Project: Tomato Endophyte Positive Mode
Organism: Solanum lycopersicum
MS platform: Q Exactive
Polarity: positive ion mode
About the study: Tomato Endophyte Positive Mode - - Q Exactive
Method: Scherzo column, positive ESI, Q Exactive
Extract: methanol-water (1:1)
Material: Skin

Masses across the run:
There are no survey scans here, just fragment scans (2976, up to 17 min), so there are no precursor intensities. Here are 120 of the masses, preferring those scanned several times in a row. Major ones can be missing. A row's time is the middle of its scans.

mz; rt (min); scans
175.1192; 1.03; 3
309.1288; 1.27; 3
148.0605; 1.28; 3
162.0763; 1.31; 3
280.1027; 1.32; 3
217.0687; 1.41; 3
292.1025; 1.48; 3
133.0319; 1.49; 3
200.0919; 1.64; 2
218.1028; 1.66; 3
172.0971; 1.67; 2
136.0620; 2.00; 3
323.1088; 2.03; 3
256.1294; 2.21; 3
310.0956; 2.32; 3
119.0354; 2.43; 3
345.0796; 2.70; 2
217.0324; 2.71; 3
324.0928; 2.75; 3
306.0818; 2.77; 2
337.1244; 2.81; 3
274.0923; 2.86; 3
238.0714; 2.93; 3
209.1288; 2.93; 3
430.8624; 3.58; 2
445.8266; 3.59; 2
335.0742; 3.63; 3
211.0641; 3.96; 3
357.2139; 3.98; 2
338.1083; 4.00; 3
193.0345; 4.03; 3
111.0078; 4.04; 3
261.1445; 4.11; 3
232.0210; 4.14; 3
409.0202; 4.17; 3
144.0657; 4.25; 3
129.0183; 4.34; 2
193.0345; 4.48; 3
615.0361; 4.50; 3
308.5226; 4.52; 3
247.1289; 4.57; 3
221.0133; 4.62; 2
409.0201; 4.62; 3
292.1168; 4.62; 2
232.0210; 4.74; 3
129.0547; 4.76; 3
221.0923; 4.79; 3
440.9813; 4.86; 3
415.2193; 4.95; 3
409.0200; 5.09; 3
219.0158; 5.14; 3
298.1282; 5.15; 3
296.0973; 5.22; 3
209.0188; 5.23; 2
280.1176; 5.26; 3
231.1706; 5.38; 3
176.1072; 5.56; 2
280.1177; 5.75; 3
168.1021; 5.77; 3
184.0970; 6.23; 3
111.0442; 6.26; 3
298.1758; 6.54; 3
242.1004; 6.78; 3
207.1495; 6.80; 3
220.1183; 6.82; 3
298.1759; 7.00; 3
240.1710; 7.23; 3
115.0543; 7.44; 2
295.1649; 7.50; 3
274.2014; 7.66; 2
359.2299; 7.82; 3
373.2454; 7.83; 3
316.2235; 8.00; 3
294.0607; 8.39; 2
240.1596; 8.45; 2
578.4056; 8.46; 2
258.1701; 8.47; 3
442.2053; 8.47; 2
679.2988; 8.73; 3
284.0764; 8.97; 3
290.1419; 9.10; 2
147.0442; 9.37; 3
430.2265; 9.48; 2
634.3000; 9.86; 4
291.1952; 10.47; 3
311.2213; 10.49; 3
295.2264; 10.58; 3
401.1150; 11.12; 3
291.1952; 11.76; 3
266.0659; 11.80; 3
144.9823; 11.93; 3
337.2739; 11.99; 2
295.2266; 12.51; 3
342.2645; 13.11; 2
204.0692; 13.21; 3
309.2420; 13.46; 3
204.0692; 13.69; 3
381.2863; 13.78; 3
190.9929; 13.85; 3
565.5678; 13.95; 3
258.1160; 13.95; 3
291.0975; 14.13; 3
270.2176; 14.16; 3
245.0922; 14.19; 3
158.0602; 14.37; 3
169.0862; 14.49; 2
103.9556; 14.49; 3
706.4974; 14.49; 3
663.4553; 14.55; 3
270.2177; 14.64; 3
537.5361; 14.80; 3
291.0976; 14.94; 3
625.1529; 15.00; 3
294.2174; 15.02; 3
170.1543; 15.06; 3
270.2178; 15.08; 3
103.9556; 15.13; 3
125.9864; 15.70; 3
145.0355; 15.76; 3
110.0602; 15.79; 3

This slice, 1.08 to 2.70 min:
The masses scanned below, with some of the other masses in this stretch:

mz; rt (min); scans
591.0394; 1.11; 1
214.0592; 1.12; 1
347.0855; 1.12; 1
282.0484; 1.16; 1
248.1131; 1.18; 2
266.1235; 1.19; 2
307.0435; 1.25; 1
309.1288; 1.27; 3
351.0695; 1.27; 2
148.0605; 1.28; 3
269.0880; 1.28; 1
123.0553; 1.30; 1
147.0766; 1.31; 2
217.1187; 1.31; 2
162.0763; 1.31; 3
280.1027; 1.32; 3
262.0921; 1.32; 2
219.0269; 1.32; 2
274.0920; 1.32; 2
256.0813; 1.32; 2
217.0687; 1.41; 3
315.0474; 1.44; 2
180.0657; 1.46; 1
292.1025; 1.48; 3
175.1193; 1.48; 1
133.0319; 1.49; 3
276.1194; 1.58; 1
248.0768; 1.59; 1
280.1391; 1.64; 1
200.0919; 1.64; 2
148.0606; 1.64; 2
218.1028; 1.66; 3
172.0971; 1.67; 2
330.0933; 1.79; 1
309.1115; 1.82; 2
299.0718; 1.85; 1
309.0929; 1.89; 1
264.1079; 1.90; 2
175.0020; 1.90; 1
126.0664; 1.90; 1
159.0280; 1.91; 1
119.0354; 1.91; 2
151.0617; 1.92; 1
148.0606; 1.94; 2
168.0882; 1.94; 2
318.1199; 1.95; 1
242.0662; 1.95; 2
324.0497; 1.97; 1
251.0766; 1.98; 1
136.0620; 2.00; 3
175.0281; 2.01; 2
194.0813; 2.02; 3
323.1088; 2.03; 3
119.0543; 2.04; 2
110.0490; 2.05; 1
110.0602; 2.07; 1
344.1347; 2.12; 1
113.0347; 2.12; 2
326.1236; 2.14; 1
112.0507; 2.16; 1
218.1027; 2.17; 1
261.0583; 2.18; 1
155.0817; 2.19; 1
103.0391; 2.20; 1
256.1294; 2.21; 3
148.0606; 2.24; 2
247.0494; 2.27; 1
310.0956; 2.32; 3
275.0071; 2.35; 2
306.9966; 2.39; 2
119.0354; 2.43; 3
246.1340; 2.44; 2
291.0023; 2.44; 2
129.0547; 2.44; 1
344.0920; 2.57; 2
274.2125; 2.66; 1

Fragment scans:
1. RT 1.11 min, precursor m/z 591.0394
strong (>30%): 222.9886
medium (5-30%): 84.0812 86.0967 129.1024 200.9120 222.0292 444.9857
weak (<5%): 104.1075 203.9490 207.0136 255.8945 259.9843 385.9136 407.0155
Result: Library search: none. Formula: undetermined. Small ions: 129.1024 C6H13N2O+, 86.0967 C5H12N+, 84.0812 C5H10N+.

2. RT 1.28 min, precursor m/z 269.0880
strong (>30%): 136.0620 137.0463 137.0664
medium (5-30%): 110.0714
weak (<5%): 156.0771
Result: Ion formula C10H13N4O5+; adduct and structure open. Class: Purine nucleosides.
Assigned peaks:
- 110.0714 = C5H8N3+
- 137.0463 = C5H5N4O+
- 156.0771 = C6H10N3O2+

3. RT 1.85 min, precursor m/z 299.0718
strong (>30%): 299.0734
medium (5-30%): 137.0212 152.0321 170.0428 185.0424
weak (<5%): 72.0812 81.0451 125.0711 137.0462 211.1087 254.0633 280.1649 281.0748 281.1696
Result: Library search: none. Formula: undetermined. Small ions: 81.0451 C4H5N2+, 72.0812 C4H10N+.

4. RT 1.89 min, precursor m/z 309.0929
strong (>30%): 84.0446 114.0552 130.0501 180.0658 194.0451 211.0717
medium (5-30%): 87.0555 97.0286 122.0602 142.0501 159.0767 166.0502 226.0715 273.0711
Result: Best ion formula, uncertain: C10H17N2O9+.
Assigned peaks:
- 84.0446 = C4H6NO+
- 87.0555 = C3H7N2O+
- 97.0286 = C5H5O2+
- 114.0552 = C5H8NO2+
- 122.0602 = C7H8NO+
- 130.0501 = C5H8NO3+
- 142.0501 = C6H8NO3+
- 159.0767 = C6H11N2O3+
- 166.0502 = C8H8NO3+
- 180.0658 = C9H10NO3+
- 194.0451 = C9H8NO4+
- 211.0717 = C9H11N2O4+
- 273.0711 = C10H13N2O7+ (loss of 2 H2O)
Candidates for C10H16N2O9 [M+H]+, with the chance of each:
- NC(=O)CC(NC(=O)C1OC(O)C(O)C(O)C1O)C(=O)O (in silico) (0.15)
- other (0.85)

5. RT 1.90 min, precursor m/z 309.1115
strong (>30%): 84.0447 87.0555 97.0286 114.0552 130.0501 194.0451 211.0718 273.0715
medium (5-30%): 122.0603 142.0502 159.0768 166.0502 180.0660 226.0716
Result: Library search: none. Tentative formulas, best first: C11H21N2O6S+ 0.48. Small ions: 159.0768 C6H11N2O3+, 142.0502 C6H8NO3+, 130.0501 C5H8NO3+, 122.0603 C7H8NO+, 114.0552 C5H8NO2+, 97.0286 C5H5O2+, 87.0555 C3H7N2O+, 84.0447 C4H6NO+. Possible markers: 84.0447 (glutamate or glutamine fragment).

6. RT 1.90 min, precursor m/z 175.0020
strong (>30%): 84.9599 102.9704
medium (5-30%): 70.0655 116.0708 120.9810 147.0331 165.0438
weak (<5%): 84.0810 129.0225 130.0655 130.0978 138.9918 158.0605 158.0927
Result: Best ion formula, uncertain: C5H4KN4O+. This ion alone may not settle the call. Much of the strong signal is not assigned to this ion.

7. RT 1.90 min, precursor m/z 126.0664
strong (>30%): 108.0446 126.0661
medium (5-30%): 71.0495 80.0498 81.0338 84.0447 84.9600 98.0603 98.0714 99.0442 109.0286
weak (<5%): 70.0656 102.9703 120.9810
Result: Ion C5H8N3O+, likely [M+H]+ of C5H7N3O; structure open.

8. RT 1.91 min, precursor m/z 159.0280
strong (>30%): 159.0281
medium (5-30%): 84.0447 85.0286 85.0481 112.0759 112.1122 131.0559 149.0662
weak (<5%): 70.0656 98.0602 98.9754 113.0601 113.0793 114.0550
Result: Reads as inorganic or metal-containing ion. This scan alone may not settle the call.

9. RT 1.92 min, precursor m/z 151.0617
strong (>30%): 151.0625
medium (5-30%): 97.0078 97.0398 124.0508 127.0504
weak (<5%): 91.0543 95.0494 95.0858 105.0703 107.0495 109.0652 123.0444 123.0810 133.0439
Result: Ion C6H7N4O+, likely [M+H]+ of C6H6N4O; structure open.

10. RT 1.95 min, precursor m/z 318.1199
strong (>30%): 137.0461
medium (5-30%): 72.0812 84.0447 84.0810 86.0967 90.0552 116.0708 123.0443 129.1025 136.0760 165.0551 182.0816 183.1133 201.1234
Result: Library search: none. Tentative formulas, best first: C14H16N5O4+ 0.45; C14H24NO3S2+ 0.24. Small ions: 137.0461 C5H5N4O+, 136.0760 C8H10NO+, 129.1025 C6H13N2O+, 123.0443 C7H7O2+, 116.0708 C5H10NO2+, 90.0552 C3H8NO2+, 86.0967 C5H12N+, 84.0810 C5H10N+, 84.0447 C4H6NO+, 72.0812 C4H10N+. Possible markers: 136.0760 (tyrosine immonium), 86.0967 (leucine or isoleucine immonium).

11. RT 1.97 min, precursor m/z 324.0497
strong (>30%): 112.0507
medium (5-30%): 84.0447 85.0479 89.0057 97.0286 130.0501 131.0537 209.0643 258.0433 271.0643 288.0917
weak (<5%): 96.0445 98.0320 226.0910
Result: Ion C9H14N3O8S+, likely [M+H]+ of C9H13N3O8S; structure open.
Assigned peaks:
- 84.0447 = C4H6NO+
- 89.0057 = C3H5OS+
- 96.0445 = C5H6NO+
- 97.0286 = C5H5O2+
- 112.0507 = C4H6N3O+
- 130.0501 = C5H8NO3+
Candidates for C9H13N3O8S [M+H]+, with the chance of each:
- Nc1ccn(C2OC(COS(=O)(=O)O)C(O)C2O)c(=O)n1 (0.39)
- other (0.61)

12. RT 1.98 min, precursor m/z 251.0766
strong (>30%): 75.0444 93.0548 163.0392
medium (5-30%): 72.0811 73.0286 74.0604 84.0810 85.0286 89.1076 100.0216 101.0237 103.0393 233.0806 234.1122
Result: Best ion formula, uncertain: C9H15O8+. This scan alone may not settle the call.
Assigned peaks:
- 73.0286 = C3H5O2+
- 75.0444 = C3H7O2+
- 85.0286 = C4H5O2+
- 93.0548 = C3H9O3+
- 101.0237 = C4H5O3+
- 103.0393 = C4H7O3+
Candidates for C9H14O8 [M+H]+, with the chance of each:
- O=C1OC(C(O)CO)C(OCC(O)CO)=C1O (0.12)
- O=C1OC(C(O)CO)C(O)=C1OCC(O)CO (0.08)
- O=C1OC(C(CO)OCC(O)CO)C(O)=C1O (0.03)
- other (0.77)

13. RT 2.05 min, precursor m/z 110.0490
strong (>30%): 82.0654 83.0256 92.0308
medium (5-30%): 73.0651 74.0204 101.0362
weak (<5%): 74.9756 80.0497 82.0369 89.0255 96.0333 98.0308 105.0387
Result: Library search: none. Formula: undetermined.

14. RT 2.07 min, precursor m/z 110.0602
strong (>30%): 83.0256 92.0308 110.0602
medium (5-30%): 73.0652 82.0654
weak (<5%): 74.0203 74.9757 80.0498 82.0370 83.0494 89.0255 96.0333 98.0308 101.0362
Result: Best ion formula, uncertain: C6H8NO+. Much of the strong signal is not assigned to this ion.

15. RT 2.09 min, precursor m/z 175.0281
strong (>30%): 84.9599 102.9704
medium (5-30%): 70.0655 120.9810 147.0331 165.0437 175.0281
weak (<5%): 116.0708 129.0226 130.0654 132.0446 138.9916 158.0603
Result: Likely calcium adduct ion: CaC5H11O4+.

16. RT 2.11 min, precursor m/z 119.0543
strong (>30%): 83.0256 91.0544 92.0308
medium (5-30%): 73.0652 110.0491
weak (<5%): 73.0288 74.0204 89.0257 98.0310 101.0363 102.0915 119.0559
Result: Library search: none. Formula: undetermined. Small ions: 73.0652 C4H9O+.

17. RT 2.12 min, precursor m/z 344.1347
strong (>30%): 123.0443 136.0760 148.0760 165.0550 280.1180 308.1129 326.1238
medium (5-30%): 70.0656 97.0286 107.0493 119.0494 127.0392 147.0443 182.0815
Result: Ion C15H22NO8+, likely [M+H]+ of C15H21NO8; structure open. Class: Carboxylic acids and derivatives.
Assigned peaks:
- 70.0656 = C4H8N+
- 97.0286 = C5H5O2+
- 107.0493 = C7H7O+
- 119.0494 = C8H7O+
- 123.0443 = C7H7O2+
- 127.0392 = C6H7O3+
- 136.0760 = C8H10NO+
- 147.0443 = C9H7O2+
- 148.0760 = C9H10NO+
- 165.0550 = C9H9O3+
- 182.0815 = C9H12NO3+
- 280.1180 = C14H18NO5+ (loss of CH2O2 + H2O)
- 308.1129 = C15H18NO6+ (loss of 2 H2O)
- 326.1238 = C15H20NO7+ (loss of H2O)
Candidates for C15H21NO8 [M+H]+, with the chance of each:
- N-(1-deoxy-fructopyranos-1-yl)-tyrosine betaine, O=C(O)C(Cc1ccc(O)cc1)NCC1(O)OCC(O)C(O)C1O (0.18)
- N-Fructosyl tyrosine, O=C(O)C(Cc1ccc(O)cc1)NCC1(O)OC(CO)C(O)C1O (0.17)
- O=C(O)C(Cc1ccc(O)cc1)NCC(=O)C(O)C(O)C(O)CO (0.03)
- other (0.62)

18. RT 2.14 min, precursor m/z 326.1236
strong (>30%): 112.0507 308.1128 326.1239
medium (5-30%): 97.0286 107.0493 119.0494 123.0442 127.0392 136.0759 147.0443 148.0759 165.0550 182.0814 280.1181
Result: Elutes with scan 17, and together they fit one molecule, C15H21NO8, as [M+H]+ there and [M+H-H2O]+ here. So this ion is probably C15H20NO7+.
Assigned peaks:
- 97.0286 = C5H5O2+
- 107.0493 = C7H7O+
- 119.0494 = C8H7O+
- 123.0442 = C7H7O2+
- 127.0392 = C6H7O3+
- 136.0759 = C8H10NO+
- 147.0443 = C9H7O2+
- 148.0759 = C9H10NO+
- 165.0550 = C9H9O3+
- 182.0814 = C9H12NO3+
- 280.1181 = C14H18NO5+ (loss of CH2O2)
- 308.1128 = C15H18NO6+ (loss of H2O)
- 326.1239 = C15H20NO7+ precursor

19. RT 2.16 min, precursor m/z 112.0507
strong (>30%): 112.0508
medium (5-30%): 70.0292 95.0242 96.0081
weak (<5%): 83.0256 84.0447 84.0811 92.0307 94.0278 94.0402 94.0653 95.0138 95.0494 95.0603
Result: Ion C4H6N3O+, likely [M+H]+ of C4H5N3O; structure open. This scan alone may not settle the call.
Assigned peaks:
- 70.0292 = C3H4NO+ (loss of CH2N2)
- 94.0402 = C4H4N3+ (loss of H2O)
- 95.0242 = C4H3N2O+ (loss of NH3)
- 112.0508 = C4H6N3O+ precursor
Candidates for C4H5N3O [M+H]+, with the chance of each:
- Isocytosine, Nc1nc(=O)cc[nH]1 (0.29)
- Cytosine, N=c1ccnc(O)[nH]1 (0.08)
- other (0.63)

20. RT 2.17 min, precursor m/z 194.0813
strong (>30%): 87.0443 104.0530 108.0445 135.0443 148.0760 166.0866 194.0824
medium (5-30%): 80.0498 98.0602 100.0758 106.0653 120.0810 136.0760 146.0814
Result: Ion formula C10H12NO3+; adduct and structure open.
Assigned peaks:
- 80.0498 = C5H6N+
- 87.0443 = C4H7O2+
- 98.0602 = C5H8NO+ (loss of C5H4O2)
- 106.0653 = C7H8N+ (loss of C3H4O3)
- 108.0445 = C6H6NO+ (loss of C4H6O2)
- 120.0810 = C8H10N+ (loss of C2H2O3)
- 135.0443 = C8H7O2+ (loss of C2H5NO)
- 136.0760 = C8H10NO+ (loss of C2H2O2)
- 148.0760 = C9H10NO+ (loss of CH2O2)
- 166.0866 = C9H12NO2+ (loss of CO)
- 194.0824 = C10H12NO3+ precursor

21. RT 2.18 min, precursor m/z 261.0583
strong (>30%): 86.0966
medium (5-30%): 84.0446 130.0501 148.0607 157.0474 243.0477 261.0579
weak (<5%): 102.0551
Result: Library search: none. Formula: undetermined. Precursor loses H2O to 243.0477. Small ions: 130.0501 C5H8NO3+, 84.0446 C4H6NO+.

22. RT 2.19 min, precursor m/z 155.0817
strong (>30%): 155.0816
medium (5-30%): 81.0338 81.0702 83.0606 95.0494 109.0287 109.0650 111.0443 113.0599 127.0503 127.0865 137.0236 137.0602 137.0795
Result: Ion C7H11N2O2+, likely [M+H]+ of C7H10N2O2; structure open.
Assigned peaks:
- 81.0338 = C5H5O+ (loss of C2H6N2O)
- 81.0702 = C6H9+ (loss of CH2N2O2)
- 83.0606 = C4H7N2+ (loss of C3H4O2)
- 95.0494 = C6H7O+ (loss of CH4N2O)
- 109.0287 = C6H5O2+ (loss of CH6N2)
- 111.0443 = C6H7O2+ (loss of CH4N2)
- 113.0599 = C6H9O2+ (loss of CH2N2)
- 127.0503 = C5H7N2O2+ (loss of C2H4)
- 127.0865 = C6H11N2O+ (loss of CO)
- 155.0816 = C7H11N2O2+ precursor

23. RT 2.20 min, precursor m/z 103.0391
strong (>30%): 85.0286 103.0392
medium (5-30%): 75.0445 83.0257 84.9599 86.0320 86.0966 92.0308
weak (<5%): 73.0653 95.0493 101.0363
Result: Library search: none. Formula: undetermined. Precursor loses H2O to 85.0286. Small ions: 85.0286 C4H5O2+, 75.0445 C3H7O2+.

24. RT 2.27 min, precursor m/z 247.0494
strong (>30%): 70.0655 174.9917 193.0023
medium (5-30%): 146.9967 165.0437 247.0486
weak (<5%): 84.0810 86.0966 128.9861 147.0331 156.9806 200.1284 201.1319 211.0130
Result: Reads as metal adduct ion.

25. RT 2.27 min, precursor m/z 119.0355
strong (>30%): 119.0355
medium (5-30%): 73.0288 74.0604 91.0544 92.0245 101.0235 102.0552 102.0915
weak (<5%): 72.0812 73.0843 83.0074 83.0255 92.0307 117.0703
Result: Ion formula C5H3N4+; adduct and structure open. This scan alone may not settle the call.

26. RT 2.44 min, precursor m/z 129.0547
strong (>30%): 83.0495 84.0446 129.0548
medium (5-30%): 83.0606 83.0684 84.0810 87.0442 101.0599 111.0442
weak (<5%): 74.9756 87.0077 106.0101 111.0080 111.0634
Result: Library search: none. Formula: undetermined. Precursor loses H2O to 111.0442, CO to 101.0599, C2H2O to 87.0442, CH2O2 to 83.0495. Small ions: 111.0442 C6H7O2+, 101.0599 C5H9O2+, 87.0442 C4H7O2+, 87.0077 C3H3O3+, 84.0446 C4H6NO+, 83.0606 C4H7N2+, 83.0495 C5H7O+. Possible markers: 84.0446 (glutamate or glutamine fragment).

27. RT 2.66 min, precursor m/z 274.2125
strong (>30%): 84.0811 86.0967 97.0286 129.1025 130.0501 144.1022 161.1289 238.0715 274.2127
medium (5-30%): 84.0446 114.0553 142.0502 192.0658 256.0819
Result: Ion C13H28N3O3+, likely [M+H]+ of C13H27N3O3; structure open. Class: Carboxylic acids and derivatives.
Assigned peaks:
- 84.0446 = C4H6NO+
- 84.0811 = C5H10N+
- 86.0967 = C5H12N+
- 97.0286 = C5H5O2+
- 114.0553 = C5H8NO2+
- 129.1025 = C6H13N2O+
- 130.0501 = C5H8NO3+
- 142.0502 = C6H8NO3+
- 144.1022 = C7H14NO2+
- 161.1289 = C7H17N2O2+
- 274.2127 = C13H28N3O3+ precursor

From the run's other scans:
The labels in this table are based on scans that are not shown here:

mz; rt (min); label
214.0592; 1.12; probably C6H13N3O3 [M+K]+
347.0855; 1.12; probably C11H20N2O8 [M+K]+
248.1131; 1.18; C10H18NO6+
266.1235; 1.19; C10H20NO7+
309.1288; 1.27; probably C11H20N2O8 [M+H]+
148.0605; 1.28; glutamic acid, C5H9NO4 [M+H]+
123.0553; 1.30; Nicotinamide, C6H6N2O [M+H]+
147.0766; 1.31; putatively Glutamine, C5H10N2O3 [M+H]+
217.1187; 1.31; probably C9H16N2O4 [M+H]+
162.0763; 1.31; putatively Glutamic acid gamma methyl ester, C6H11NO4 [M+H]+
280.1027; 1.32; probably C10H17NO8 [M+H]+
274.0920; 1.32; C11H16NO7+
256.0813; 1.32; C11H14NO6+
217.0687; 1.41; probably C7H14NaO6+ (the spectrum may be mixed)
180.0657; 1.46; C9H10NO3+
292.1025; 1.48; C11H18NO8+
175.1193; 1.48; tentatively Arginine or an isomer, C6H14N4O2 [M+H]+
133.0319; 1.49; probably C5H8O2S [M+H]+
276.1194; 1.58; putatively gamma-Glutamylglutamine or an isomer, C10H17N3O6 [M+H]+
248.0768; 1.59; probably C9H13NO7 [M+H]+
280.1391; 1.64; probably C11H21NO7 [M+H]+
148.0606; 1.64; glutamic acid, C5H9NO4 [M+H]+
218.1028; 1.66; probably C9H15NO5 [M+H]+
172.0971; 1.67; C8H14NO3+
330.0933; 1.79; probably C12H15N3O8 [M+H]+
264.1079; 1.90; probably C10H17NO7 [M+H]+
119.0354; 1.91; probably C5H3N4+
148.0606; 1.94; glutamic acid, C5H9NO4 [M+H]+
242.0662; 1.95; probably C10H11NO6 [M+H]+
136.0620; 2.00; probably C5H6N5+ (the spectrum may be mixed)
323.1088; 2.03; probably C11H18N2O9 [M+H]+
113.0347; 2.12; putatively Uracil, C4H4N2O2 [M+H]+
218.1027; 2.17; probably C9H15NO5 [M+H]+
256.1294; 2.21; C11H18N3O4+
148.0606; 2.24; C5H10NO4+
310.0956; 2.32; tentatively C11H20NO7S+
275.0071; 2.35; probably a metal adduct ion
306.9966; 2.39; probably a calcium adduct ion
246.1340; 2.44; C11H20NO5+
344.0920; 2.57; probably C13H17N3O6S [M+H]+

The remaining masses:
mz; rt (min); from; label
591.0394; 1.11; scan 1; unknown
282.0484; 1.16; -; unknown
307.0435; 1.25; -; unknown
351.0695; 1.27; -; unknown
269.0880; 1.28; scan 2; C10H13N4O5+
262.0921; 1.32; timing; probably [M+H-H2O]+ of the molecule that gives 280.1027 (C10H17NO8)
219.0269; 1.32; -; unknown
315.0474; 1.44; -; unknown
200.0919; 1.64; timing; probably [M+H-H2O]+ of the molecule that gives 218.1028 (C9H15NO5)
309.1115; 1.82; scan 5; unknown
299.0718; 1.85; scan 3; unknown
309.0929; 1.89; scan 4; tentatively C10H17N2O9+
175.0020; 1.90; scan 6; tentatively C5H4KN4O+ (the spectrum may be mixed)
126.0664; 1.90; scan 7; probably C5H7N3O [M+H]+
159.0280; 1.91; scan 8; probably an inorganic or metal-containing ion
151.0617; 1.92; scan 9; probably C6H6N4O [M+H]+
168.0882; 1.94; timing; probably [M+NH4]+ of the molecule that gives 151.0617 (C6H6N4O)
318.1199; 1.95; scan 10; unknown
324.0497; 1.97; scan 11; probably C9H13N3O8S [M+H]+
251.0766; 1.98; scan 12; tentatively C9H15O8+
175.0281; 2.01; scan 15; probably a calcium adduct ion
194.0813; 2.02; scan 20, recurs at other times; C10H12NO3+ (perhaps background, or a peak's tail)
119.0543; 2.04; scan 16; unknown
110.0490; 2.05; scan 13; unknown
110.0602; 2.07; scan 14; tentatively C6H8NO+ (the spectrum may be mixed)
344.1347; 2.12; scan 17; probably C15H21NO8 [M+H]+
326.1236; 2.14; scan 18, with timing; probably [M+H-H2O]+ of the molecule that gives 344.1347 (C15H21NO8)
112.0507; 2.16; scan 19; probably C4H5N3O [M+H]+
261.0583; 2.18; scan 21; unknown
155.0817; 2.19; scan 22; probably C7H10N2O2 [M+H]+
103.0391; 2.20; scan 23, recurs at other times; unknown (perhaps background, or a peak's tail)
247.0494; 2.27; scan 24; probably a metal adduct ion
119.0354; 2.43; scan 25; probably C5H3N4+
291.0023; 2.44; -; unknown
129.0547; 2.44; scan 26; unknown
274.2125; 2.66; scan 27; probably C13H27N3O3 [M+H]+

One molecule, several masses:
- At 1.32 min, 2 masses probably come from one molecule, C10H17NO8: 280.1027 [M+H]+ and 262.0921 [M+H-H2O]+.
- At 1.66 min, 2 masses probably come from one molecule, C9H15NO5: 218.1028 [M+H]+ and 200.0919 [M+H-H2O]+.
- At 1.92 min, 2 masses probably come from one molecule, C6H6N4O: 151.0617 [M+H]+ and 168.0882 [M+NH4]+.
- At 2.12 min, 2 masses probably come from one molecule, C15H21NO8: 344.1347 [M+H]+ and 326.1236 [M+H-H2O]+.